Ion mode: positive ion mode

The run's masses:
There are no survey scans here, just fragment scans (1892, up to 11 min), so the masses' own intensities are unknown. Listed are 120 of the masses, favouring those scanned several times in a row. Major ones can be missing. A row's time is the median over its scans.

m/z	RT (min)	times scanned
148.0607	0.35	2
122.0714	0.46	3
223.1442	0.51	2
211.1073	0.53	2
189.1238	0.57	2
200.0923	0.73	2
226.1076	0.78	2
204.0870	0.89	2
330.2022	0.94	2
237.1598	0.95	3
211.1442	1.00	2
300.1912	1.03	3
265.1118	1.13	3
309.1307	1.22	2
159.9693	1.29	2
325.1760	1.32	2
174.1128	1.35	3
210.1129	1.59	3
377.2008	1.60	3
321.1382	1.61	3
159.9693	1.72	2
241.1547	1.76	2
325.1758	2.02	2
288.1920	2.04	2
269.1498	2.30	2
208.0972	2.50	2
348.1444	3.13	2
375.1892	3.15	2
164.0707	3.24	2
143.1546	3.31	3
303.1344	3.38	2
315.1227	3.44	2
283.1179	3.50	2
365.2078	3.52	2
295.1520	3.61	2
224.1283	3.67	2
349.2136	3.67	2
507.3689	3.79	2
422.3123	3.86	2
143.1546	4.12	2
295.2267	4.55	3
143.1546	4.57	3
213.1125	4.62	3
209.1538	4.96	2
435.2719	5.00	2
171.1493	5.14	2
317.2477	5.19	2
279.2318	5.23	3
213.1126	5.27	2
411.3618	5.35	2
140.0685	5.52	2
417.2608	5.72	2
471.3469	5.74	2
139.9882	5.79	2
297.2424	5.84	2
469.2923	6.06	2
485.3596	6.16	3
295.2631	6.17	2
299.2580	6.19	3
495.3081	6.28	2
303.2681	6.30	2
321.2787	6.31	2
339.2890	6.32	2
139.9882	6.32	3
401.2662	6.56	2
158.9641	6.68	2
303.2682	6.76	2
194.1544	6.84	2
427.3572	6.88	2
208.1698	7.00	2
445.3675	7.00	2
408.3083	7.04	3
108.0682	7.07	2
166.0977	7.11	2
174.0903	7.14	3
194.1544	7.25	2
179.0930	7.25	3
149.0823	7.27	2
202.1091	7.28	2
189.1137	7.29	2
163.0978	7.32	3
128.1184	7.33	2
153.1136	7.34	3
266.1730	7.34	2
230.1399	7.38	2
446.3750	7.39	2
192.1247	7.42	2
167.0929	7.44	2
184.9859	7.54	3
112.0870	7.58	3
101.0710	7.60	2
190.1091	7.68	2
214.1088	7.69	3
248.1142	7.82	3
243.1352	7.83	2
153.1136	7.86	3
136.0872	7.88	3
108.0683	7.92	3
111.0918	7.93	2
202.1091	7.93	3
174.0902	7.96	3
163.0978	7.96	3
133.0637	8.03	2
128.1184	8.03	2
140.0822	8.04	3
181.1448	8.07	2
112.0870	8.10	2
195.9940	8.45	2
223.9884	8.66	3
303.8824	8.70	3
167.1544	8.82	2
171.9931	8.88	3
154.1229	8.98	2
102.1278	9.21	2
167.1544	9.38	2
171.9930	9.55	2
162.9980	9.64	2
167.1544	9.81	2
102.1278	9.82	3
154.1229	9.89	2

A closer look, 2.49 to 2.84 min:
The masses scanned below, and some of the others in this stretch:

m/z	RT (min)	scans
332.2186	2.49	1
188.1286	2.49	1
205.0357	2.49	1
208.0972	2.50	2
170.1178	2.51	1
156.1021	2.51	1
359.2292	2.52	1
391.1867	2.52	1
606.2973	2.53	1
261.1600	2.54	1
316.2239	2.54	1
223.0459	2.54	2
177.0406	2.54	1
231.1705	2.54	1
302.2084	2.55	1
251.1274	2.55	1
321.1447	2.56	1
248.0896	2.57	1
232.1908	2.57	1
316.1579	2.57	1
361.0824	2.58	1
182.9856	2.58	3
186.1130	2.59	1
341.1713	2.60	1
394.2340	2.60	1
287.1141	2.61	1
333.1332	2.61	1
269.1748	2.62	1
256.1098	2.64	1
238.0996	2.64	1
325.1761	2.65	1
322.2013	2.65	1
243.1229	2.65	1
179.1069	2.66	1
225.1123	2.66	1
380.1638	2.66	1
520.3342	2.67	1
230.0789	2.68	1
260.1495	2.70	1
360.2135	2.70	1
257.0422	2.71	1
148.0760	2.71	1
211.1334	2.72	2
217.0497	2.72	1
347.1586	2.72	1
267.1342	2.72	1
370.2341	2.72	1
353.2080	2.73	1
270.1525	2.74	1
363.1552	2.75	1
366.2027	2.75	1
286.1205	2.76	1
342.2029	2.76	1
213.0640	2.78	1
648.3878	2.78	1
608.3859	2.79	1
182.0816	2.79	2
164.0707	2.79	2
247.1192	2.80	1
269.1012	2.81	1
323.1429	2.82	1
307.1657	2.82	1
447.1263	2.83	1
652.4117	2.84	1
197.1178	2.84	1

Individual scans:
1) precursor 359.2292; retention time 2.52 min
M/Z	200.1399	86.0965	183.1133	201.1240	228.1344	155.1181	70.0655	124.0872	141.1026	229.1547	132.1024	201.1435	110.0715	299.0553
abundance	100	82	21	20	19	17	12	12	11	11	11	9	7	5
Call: Tentatively Asn-Leu-Ile, CCC(C)C(NC(=O)C(CC(C)C)NC(=O)C(N)CC(N)=O)C(=O)O or a related isomer (C16H30N4O5, [M+H]+).
Fragment ions: 70.0655: C4H8N+ | 86.0965: C5H12N+ | 110.0715: C5H8N3+ | 124.0872: C6H10N3+ | 132.1024: C6H14NO2+ | 141.1026: C7H13N2O+ | 155.1181: C8H15N2O+ | 183.1133: C9H15N2O2+ | 200.1399: C9H18N3O2+ | 201.1240: C9H17N2O3+ | 228.1344: C10H18N3O3+ | 229.1547: C11H21N2O3+

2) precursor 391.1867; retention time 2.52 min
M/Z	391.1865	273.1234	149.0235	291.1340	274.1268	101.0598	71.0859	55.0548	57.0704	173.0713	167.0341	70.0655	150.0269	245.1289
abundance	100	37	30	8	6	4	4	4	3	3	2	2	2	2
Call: Formula candidates: C20H27N2O6+, score 0.70. The first would be C20H26N2O6 as [M+H]+. Assuming C20H27N2O6+: assigned ions: 291.1340 C15H19N2O4+, 273.1234 C15H17N2O3+, 245.1289 C14H17N2O2+, 173.0713 C10H9N2O+, 167.0341 C8H7O4+, 149.0235 C8H5O3+, 101.0598 C5H9O2+, 71.0859 C5H11+, 70.0655 C4H8N+, 57.0704 C4H9+, 55.0548 C4H7+.

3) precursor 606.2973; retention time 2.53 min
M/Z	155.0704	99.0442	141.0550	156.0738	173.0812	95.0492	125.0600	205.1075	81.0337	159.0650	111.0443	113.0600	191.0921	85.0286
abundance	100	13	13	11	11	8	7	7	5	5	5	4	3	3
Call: Ion C24H48NO16+, likely [M+NH4]+ of C24H44O16; structure open. Likely class: Organooxygen compounds.
Ranked candidates for C24H44O16 [M+NH4]+: COCC1OC(OC2C(COC)OC(OC3C(COC)OC(O)C(OC)C3O)C(OC)C2O)C(OC)C(O)C1O 0.44 | COC1C(O)OC(CO)C(OC2OC(CO)C(OC3OC(CO)C(O)C(OC)C3OC)C(OC)C2OC)C1OC 0.08 | COCC1OC(OC2C(COC)OC(OC3C(COC)OC(O)C(O)C3OC)C(O)C2OC)C(O)C(OC)C1O 0.06 | something else 0.42
Fragment ions: 81.0337: C5H5O+ | 95.0492: C6H7O+ | 99.0442: C5H7O2+ | 111.0443: C6H7O2+ | 125.0600: C7H9O2+ | 141.0550: C7H9O3+ | 155.0704: C8H11O3+ | 159.0650: C7H11O4+ | 173.0812: C8H13O4+ | 205.1075: C9H17O5+

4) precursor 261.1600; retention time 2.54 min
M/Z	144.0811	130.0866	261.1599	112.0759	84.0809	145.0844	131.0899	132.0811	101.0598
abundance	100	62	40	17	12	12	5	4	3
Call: Ion formula C15H21N2O2+; adduct and structure open. Likely class: Indoles and derivatives.
Fragment ions: 84.0809: C5H10N+ | 112.0759: C6H10NO+ | 130.0866: C6H12NO2+ | 132.0811: C9H10N+ | 144.0811: C10H10N+ | 261.1599: C15H21N2O2+ (precursor)

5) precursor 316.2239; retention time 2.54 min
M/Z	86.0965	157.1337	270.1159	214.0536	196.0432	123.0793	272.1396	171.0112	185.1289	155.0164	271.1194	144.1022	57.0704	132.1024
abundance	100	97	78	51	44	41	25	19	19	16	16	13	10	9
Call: By mass alone: 157.1337 C8H17N2O+, 144.1022 C7H14NO2+, 132.1024 C6H14NO2+, 86.0965 C5H12N+, 57.0704 C4H9+.

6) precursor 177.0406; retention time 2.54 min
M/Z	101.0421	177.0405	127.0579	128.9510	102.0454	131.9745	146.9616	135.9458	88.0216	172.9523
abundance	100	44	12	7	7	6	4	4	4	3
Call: Ion formula C7H13OS2+; adduct and structure open. May be an in-source fragment.
Fragment ions: 101.0421: C5H9S+ loss of C2H4OS | 127.0579: C7H11S+ loss of H2OS | 177.0405: C7H13OS2+ (precursor)

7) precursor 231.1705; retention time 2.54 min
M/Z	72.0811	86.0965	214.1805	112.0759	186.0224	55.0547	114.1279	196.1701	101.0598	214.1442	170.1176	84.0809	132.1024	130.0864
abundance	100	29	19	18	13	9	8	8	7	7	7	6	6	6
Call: Ion C11H23N2O3+, likely [M+H]+ of C11H22N2O3; structure open. Likely class: Carboxylic acids and derivatives.
Ranked candidates for C11H22N2O3 [M+H]+: Valylleucine, CC(C)CC(NC(=O)C(N)C(C)C)C(=O)O 0.12 | ValylIsoleucine, CCC(C)C(NC(=O)C(N)C(C)C)C(=O)O 0.07 | something else 0.81
Fragment ions: 55.0547: C4H7+ | 72.0811: C4H10N+ | 84.0809: C5H10N+ | 86.0965: C5H12N+ | 101.0598: C5H9O2+ | 112.0759: C6H10NO+ | 114.1279: C7H16N+ | 130.0864: C6H12NO2+ | 132.1024: C6H14NO2+ loss of C5H9NO | 170.1176: C9H16NO2+ loss of C2H7NO | 214.1442: C11H20NO3+ loss of NH3

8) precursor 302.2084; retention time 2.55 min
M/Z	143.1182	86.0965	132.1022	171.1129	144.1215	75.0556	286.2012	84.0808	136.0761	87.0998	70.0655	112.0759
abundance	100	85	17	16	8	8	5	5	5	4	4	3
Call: Ion C14H28N3O4+, likely [M+H]+ of C14H27N3O4; structure open.
Ranked candidates for C14H27N3O4 [M+H]+: Gly-Ile-Ile, CCC(C)C(NC(=O)C(NC(=O)CN)C(C)CC)C(=O)O 0.17 | Gly-Leu-Ile, CCC(C)C(NC(=O)C(CC(C)C)NC(=O)CN)C(=O)O 0.05 | Gly-Ile-Leu, CCC(C)C(NC(=O)CN)C(=O)NC(CC(C)C)C(=O)O 0.04 | something else 0.74
Fragment ions: 75.0556: C2H7N2O+ | 84.0808: C5H10N+ | 86.0965: C5H12N+ | 132.1022: C6H14NO2+ | 136.0761: C8H10NO+ | 143.1182: C7H15N2O+ | 171.1129: C8H15N2O2+

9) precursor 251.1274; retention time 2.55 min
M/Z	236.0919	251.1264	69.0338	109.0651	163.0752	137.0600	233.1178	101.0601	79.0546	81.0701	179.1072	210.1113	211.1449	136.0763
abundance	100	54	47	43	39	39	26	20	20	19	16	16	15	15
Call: Losses from the precursor: H2O to 233.1178. By mass alone: 137.0600 C8H9O2+, 109.0651 C7H9O+, 101.0601 C5H9O2+, 81.0701 C6H9+, 79.0546 C6H7+, 69.0338 C4H5O+.

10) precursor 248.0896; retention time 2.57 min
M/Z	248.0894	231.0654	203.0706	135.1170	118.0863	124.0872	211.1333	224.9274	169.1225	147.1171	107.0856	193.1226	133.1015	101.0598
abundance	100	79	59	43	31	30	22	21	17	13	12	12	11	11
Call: Tentative composition C11H15NNaO4+.

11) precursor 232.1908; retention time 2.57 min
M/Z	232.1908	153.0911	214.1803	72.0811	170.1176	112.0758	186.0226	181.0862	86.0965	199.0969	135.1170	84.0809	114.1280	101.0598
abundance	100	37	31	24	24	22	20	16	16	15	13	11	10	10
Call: Ion C12H26NO3+, likely [M+H]+ of C12H25NO3; structure open.
Fragment ions: 72.0811: C4H10N+ | 84.0809: C5H10N+ | 86.0965: C5H12N+ | 101.0598: C5H9O2+ | 112.0758: C6H10NO+ | 114.1280: C7H16N+ | 135.1170: C10H15+ | 170.1176: C9H16NO2+ | 214.1803: C12H24NO2+ loss of H2O | 232.1908: C12H26NO3+ (precursor)

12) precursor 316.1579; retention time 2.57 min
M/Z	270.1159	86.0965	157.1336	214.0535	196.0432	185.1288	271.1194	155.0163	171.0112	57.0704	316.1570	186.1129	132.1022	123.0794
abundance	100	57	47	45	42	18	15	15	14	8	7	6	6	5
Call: Tentative composition C15H26NO4S+.
Fragment ions: 57.0704: C4H9+ | 86.0965: C5H12N+ | 132.1022: C6H14NO2+ | 155.0163: C7H7O2S+ | 171.0112: C7H7O3S+ | 186.1129: C9H16NO3+ | 214.0535: C9H12NO3S+ | 270.1159: C13H20NO3S+ loss of C2H6O | 316.1570: C15H26NO4S+ (precursor)

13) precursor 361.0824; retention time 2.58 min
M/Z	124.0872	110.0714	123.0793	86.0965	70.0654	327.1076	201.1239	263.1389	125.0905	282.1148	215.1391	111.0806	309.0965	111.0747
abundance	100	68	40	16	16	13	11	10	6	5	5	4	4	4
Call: By mass alone: 124.0872 C6H10N3+, 110.0714 C5H8N3+, 86.0965 C5H12N+, 70.0654 C4H8N+.

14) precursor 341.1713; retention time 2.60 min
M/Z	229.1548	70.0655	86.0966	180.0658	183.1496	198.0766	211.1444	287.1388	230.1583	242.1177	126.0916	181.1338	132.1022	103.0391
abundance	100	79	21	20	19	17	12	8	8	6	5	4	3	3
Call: Tentative composition C16H25N2O6+. This scan alone may not settle the call.
Fragment ions: 70.0655: C4H8N+ | 86.0966: C5H12N+ | 126.0916: C7H12NO+ | 180.0658: C9H10NO3+ | 183.1496: C10H19N2O+ | 198.0766: C9H12NO4+ | 211.1444: C11H19N2O2+ | 229.1548: C11H21N2O3+ | 242.1177: C15H16NO2+ | 287.1388: C16H19N2O3+ loss of 3 H2O

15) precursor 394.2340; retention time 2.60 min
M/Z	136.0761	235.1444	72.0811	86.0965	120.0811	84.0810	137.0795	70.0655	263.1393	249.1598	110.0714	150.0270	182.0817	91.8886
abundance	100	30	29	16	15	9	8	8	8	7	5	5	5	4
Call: Ion C20H32N3O5+, likely [M+H]+ of C20H31N3O5; structure open.
Ranked candidates for C20H31N3O5 [M+H]+: Tyr-Val-Leu, CC(C)CC(NC(=O)C(NC(=O)C(N)Cc1ccc(O)cc1)C(C)C)C(=O)O 0.07 | Val-Tyr-Ile, CCC(C)C(NC(=O)C(Cc1ccc(O)cc1)NC(=O)C(N)C(C)C)C(=O)O 0.03 | something else 0.90
Fragment ions: 70.0655: C4H8N+ | 72.0811: C4H10N+ | 84.0810: C5H10N+ | 86.0965: C5H12N+ | 110.0714: C5H8N3+ | 120.0811: C8H10N+ | 136.0761: C8H10NO+ | 182.0817: C9H12NO3+ | 235.1444: C13H19N2O2+ | 249.1598: C14H21N2O2+ | 263.1393: C14H19N2O3+

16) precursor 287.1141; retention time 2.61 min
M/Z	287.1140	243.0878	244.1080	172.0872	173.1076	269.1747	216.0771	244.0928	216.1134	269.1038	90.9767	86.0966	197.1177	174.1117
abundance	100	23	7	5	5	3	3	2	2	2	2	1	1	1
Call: Likely 10-(2-hydroxyethyl)-7,8-dimethylbenzo[g]pteridine-2,4-dione, Cc1cc2nc3c(=O)[nH]c(=O)nc-3n(CCO)c2cc1C (C14H14N4O3, [M+H]+). Likely class: Pteridines and derivatives.
Ranked candidates for C14H14N4O3 [M+H]+: 10-(2-hydroxyethyl)-7,8-dimethylbenzo[g]pteridine-2,4-dione, Cc1cc2nc3c(=O)[nH]c(=O)nc-3n(CCO)c2cc1C 0.71 | something else 0.29
Fragment ions: 172.0872: C10H10N3+ | 173.1076: C11H13N2+ | 216.0771: C11H10N3O2+ loss of C3H5NO | 216.1134: C12H14N3O+ loss of C2HNO2 | 243.0878: C12H11N4O2+ loss of C2H4O | 244.1080: C13H14N3O2+ loss of HNCO | 269.1038: C14H13N4O2+ loss of H2O | 287.1140: C14H15N4O3+ (precursor)

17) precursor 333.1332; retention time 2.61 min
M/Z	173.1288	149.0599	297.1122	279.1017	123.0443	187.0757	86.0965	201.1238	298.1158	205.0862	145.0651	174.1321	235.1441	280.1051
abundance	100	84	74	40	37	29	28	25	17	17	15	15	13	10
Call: Losses from the precursor: 2 H2O to 297.1122, 3 H2O to 279.1017, C6H10O4 to 187.0757. By mass alone: 173.1288 C8H17N2O2+, 123.0443 C7H7O2+, 86.0965 C5H12N+.

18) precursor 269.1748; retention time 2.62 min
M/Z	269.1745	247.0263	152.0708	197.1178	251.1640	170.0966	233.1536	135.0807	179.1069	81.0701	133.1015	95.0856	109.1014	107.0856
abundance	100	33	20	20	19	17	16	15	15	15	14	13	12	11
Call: Losses from the precursor: H2O to 251.1640, 2 H2O to 233.1536. By mass alone: 170.0966 C12H12N+, 135.0807 C9H11O+, 133.1015 C10H13+, 109.1014 C8H13+, 107.0856 C8H11+, 95.0856 C7H11+, 81.0701 C6H9+.

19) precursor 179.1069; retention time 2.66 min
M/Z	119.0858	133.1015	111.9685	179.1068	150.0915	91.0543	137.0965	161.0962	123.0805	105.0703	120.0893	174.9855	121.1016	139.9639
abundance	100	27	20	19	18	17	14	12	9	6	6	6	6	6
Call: Ion C11H15O2+, likely [M+H]+ of C11H14O2; structure open.
Fragment ions: 91.0543: C7H7+ loss of C4H8O2 | 105.0703: C8H9+ loss of C3H6O2 | 119.0858: C9H11+ loss of C2H4O2 | 121.1016: C9H13+ loss of C2H2O2 | 123.0805: C8H11O+ loss of C3H4O | 133.1015: C10H13+ loss of CH2O2 | 137.0965: C9H13O+ loss of C2H2O | 161.0962: C11H13O+ loss of H2O | 179.1068: C11H15O2+ (precursor)

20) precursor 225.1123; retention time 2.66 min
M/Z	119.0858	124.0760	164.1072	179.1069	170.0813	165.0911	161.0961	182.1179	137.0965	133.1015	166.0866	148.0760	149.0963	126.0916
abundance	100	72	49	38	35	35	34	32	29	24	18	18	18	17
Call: Ion C12H17O4+, likely [M+H]+ of C12H16O4; structure open. Some main peaks are unassigned, so the spectrum may be mixed.

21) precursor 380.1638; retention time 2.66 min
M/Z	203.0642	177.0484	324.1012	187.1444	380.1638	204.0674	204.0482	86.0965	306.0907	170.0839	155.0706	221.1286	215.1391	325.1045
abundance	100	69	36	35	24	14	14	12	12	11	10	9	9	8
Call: Formula candidates: C18H26N3O4S+, score 0.71. The first would be C18H25N3O4S as [M+H]+. Assuming C18H26N3O4S+: fragment formulas: 324.1012 C14H18N3O4S+, 306.0907 C14H16N3O3S+, 221.1286 C12H17N2O2+, 215.1391 C10H19N2O3+, 204.0482 C11H10NOS+, 203.0642 C11H11N2S+, 187.1444 C9H19N2O2+, 177.0484 C9H9N2S+, 155.0706 C8H11O3+, 86.0965 C5H12N+. Losses from the precursor: C4H8 to 324.1012.

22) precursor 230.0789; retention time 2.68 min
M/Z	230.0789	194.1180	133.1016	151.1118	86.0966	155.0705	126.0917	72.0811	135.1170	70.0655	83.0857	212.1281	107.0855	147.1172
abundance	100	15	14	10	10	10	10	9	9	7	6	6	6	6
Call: Ion C11H13NNaO3+, likely [M+Na]+ of C11H13NO3; structure open. Another ion of the same compound would help confirm this.
Fragment ions: 70.0655: C4H8N+ | 72.0811: C4H10N+ | 83.0857: C6H11+ | 107.0855: C8H11+ | 126.0917: C7H12NO+ | 133.1016: C10H13+ loss of CNNaO3 | 155.0705: C8H11O3+ loss of C3H2NNa | 230.0789: C11H13NNaO3+ (precursor)

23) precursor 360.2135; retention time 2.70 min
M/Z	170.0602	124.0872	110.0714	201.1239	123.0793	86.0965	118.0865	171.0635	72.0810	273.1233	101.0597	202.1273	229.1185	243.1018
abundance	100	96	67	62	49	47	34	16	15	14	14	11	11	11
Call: Ion C16H30N3O6+, likely [M+H]+ of C16H29N3O6; structure open. This scan alone may not settle the call.
Ranked candidates for C16H29N3O6 [M+H]+: Asp-Ile-Ile, CCC(C)C(NC(=O)C(NC(=O)C(N)CC(=O)O)C(C)CC)C(=O)O 0.08 | Asp-Leu-Ile, CCC(C)C(NC(=O)C(CC(C)C)NC(=O)C(N)CC(=O)O)C(=O)O 0.05 | Asp-Leu-Leu, CC(C)CC(NC(=O)C(CC(C)C)NC(=O)C(N)CC(=O)O)C(=O)O 0.05 | Asp-Ile-Leu, CCC(C)C(NC(=O)C(N)CC(=O)O)C(=O)NC(CC(C)C)C(=O)O 0.05 | something else 0.77
Fragment ions: 72.0810: C4H10N+ | 86.0965: C5H12N+ | 101.0597: C5H9O2+ | 110.0714: C5H8N3+ | 118.0865: C5H12NO2+ | 123.0793: C6H9N3+• | 124.0872: C6H10N3+ | 170.0602: C11H8NO+ | 201.1239: C9H17N2O3+ | 229.1185: C10H17N2O4+

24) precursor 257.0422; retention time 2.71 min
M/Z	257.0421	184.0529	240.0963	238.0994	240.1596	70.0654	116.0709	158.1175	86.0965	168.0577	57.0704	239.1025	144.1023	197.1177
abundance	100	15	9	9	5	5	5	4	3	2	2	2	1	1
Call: By mass alone: 116.0709 C5H10NO2+, 70.0654 C4H8N+, 57.0704 C4H9+.

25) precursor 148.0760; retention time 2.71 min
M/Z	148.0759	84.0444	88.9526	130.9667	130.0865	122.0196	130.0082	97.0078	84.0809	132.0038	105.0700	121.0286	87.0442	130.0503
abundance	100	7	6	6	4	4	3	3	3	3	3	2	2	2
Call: Ion formula C9H10NO+; adduct and structure open. This scan alone may not settle the call.

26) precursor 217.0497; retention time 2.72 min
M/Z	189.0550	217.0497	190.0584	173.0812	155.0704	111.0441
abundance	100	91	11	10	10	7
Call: Tentative composition C12H9O4+.
Fragment ions: 189.0550: C11H9O3+ loss of CO | 217.0497: C12H9O4+ (precursor)

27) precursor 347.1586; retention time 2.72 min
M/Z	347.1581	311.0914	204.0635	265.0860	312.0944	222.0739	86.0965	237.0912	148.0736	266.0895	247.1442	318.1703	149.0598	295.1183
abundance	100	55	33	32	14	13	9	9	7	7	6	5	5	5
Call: Tentative composition C16H24N2NaO5+. This scan alone may not settle the call.

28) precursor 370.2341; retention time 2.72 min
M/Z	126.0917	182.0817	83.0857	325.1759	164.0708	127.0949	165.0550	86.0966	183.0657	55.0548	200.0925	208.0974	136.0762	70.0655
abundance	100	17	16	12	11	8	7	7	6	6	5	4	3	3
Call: Tentative composition C18H32N3O5+. Another ion of the same compound would help confirm this.
Fragment ions: 55.0548: C4H7+ | 83.0857: C6H11+ | 86.0966: C5H12N+ | 126.0917: C7H12NO+ | 164.0708: C9H10NO2+ | 165.0550: C9H9O3+ | 182.0817: C9H12NO3+ | 183.0657: C9H11O4+ | 200.0925: C9H14NO4+ | 208.0974: C11H14NO3+ | 325.1759: C16H25N2O5+ loss of C2H7N

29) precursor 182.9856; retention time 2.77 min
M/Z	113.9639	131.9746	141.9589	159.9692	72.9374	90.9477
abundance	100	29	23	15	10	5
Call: Reads as inorganic or metal-containing ion.

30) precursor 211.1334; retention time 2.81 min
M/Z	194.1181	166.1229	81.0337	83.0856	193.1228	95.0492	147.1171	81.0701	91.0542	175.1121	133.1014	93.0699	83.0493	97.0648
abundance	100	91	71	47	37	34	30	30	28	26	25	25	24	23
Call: Losses from the precursor: H2O to 193.1228, 2 H2O to 175.1121, CH2O2 + H2O to 147.1171. By mass alone: 166.1229 C10H16NO+, 147.1171 C11H15+, 133.1014 C10H13+, 97.0648 C6H9O+, 95.0492 C6H7O+, 93.0699 C7H9+, 91.0542 C7H7+, 83.0856 C6H11+, 83.0493 C5H7O+, 81.0701 C6H9+, 81.0337 C5H5O+.

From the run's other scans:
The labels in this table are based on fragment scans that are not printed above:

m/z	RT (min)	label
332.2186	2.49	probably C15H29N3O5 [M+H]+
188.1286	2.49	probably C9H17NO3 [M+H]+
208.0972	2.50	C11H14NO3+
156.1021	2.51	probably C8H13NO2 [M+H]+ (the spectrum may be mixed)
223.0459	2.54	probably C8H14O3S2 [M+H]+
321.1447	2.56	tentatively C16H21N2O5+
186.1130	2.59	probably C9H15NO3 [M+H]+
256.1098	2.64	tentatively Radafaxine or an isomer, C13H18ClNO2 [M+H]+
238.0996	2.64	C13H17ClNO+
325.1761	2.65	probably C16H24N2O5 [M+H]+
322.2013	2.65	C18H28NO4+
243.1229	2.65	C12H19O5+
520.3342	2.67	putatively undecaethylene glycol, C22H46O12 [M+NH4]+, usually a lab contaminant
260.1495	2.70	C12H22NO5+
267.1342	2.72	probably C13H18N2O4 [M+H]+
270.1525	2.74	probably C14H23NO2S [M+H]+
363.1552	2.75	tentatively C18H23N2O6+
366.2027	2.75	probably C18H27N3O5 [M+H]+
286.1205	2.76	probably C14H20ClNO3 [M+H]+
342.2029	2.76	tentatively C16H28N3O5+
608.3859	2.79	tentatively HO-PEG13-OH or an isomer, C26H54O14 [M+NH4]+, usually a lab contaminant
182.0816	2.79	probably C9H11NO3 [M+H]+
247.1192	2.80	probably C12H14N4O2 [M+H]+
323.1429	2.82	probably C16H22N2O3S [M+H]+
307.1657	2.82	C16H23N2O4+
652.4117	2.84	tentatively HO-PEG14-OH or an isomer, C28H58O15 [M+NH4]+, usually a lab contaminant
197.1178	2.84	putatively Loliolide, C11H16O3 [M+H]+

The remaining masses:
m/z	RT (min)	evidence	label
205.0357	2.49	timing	probably [M+H-H2O]+ of the molecule that gives 223.0459 (C8H14O3S2)
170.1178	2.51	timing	probably [M+H-H2O]+ of the molecule that gives 188.1286 (C9H17NO3)
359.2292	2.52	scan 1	tentatively Asn-Leu-Ile or an isomer, C16H30N4O5 [M+H]+
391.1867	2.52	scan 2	unknown
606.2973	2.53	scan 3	probably C24H44O16 [M+NH4]+
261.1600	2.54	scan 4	C15H21N2O2+
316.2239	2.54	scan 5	unknown
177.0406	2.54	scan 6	probably C7H13OS2+
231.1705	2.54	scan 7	probably C11H22N2O3 [M+H]+
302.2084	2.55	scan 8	probably C14H27N3O4 [M+H]+
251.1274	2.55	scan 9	unknown
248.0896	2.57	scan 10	tentatively C11H15NNaO4+
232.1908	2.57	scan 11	probably C12H25NO3 [M+H]+
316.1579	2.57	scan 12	tentatively C15H26NO4S+
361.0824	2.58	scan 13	unknown
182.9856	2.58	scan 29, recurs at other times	probably an inorganic or metal-containing ion (perhaps background, or a peak's tail)
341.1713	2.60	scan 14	tentatively C16H25N2O6+
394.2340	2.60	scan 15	probably C20H31N3O5 [M+H]+
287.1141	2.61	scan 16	likely 10-(2-hydroxyethyl)-7,8-dimethylbenzo[g]pteridine-2,4-dione, C14H14N4O3 [M+H]+
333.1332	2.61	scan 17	unknown
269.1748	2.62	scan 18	unknown
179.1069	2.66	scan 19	probably C11H14O2 [M+H]+
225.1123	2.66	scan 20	probably C12H16O4 [M+H]+ (the spectrum may be mixed)
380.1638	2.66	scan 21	unknown
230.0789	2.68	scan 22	probably C11H13NO3 [M+Na]+
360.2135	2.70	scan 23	probably C16H29N3O6 [M+H]+
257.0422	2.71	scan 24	unknown
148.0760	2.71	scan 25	probably C9H10NO+
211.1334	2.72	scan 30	unknown
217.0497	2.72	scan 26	tentatively C12H9O4+
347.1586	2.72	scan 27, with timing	probably [M+Na]+ of the molecule that gives 325.1761 (C16H24N2O5)
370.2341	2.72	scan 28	tentatively C18H32N3O5+
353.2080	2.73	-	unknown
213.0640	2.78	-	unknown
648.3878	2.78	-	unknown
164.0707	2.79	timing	probably [M+H-H2O]+ of the molecule that gives 182.0816 (C9H11NO3)
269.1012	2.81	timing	probably [M+Na]+ of the molecule that gives 247.1192 (C12H14N4O2)
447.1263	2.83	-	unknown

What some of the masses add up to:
- At 2.49 min, 2 masses probably come from one molecule, C9H17NO3: 188.1286 [M+H]+ and 170.1178 [M+H-H2O]+.
- At 2.54 min, 2 masses probably come from one molecule, C8H14O3S2: 223.0459 [M+H]+ and 205.0357 [M+H-H2O]+.
- At 2.65 min, 2 masses probably come from one molecule, C16H24N2O5: 325.1761 [M+H]+ and 347.1586 [M+Na]+.
- At 2.79 min, 2 masses probably come from one molecule, C9H11NO3: 182.0816 [M+H]+ and 164.0707 [M+H-H2O]+.
- At 2.80 min, 2 masses probably come from one molecule, C12H14N4O2: 247.1192 [M+H]+ and 269.1012 [M+Na]+.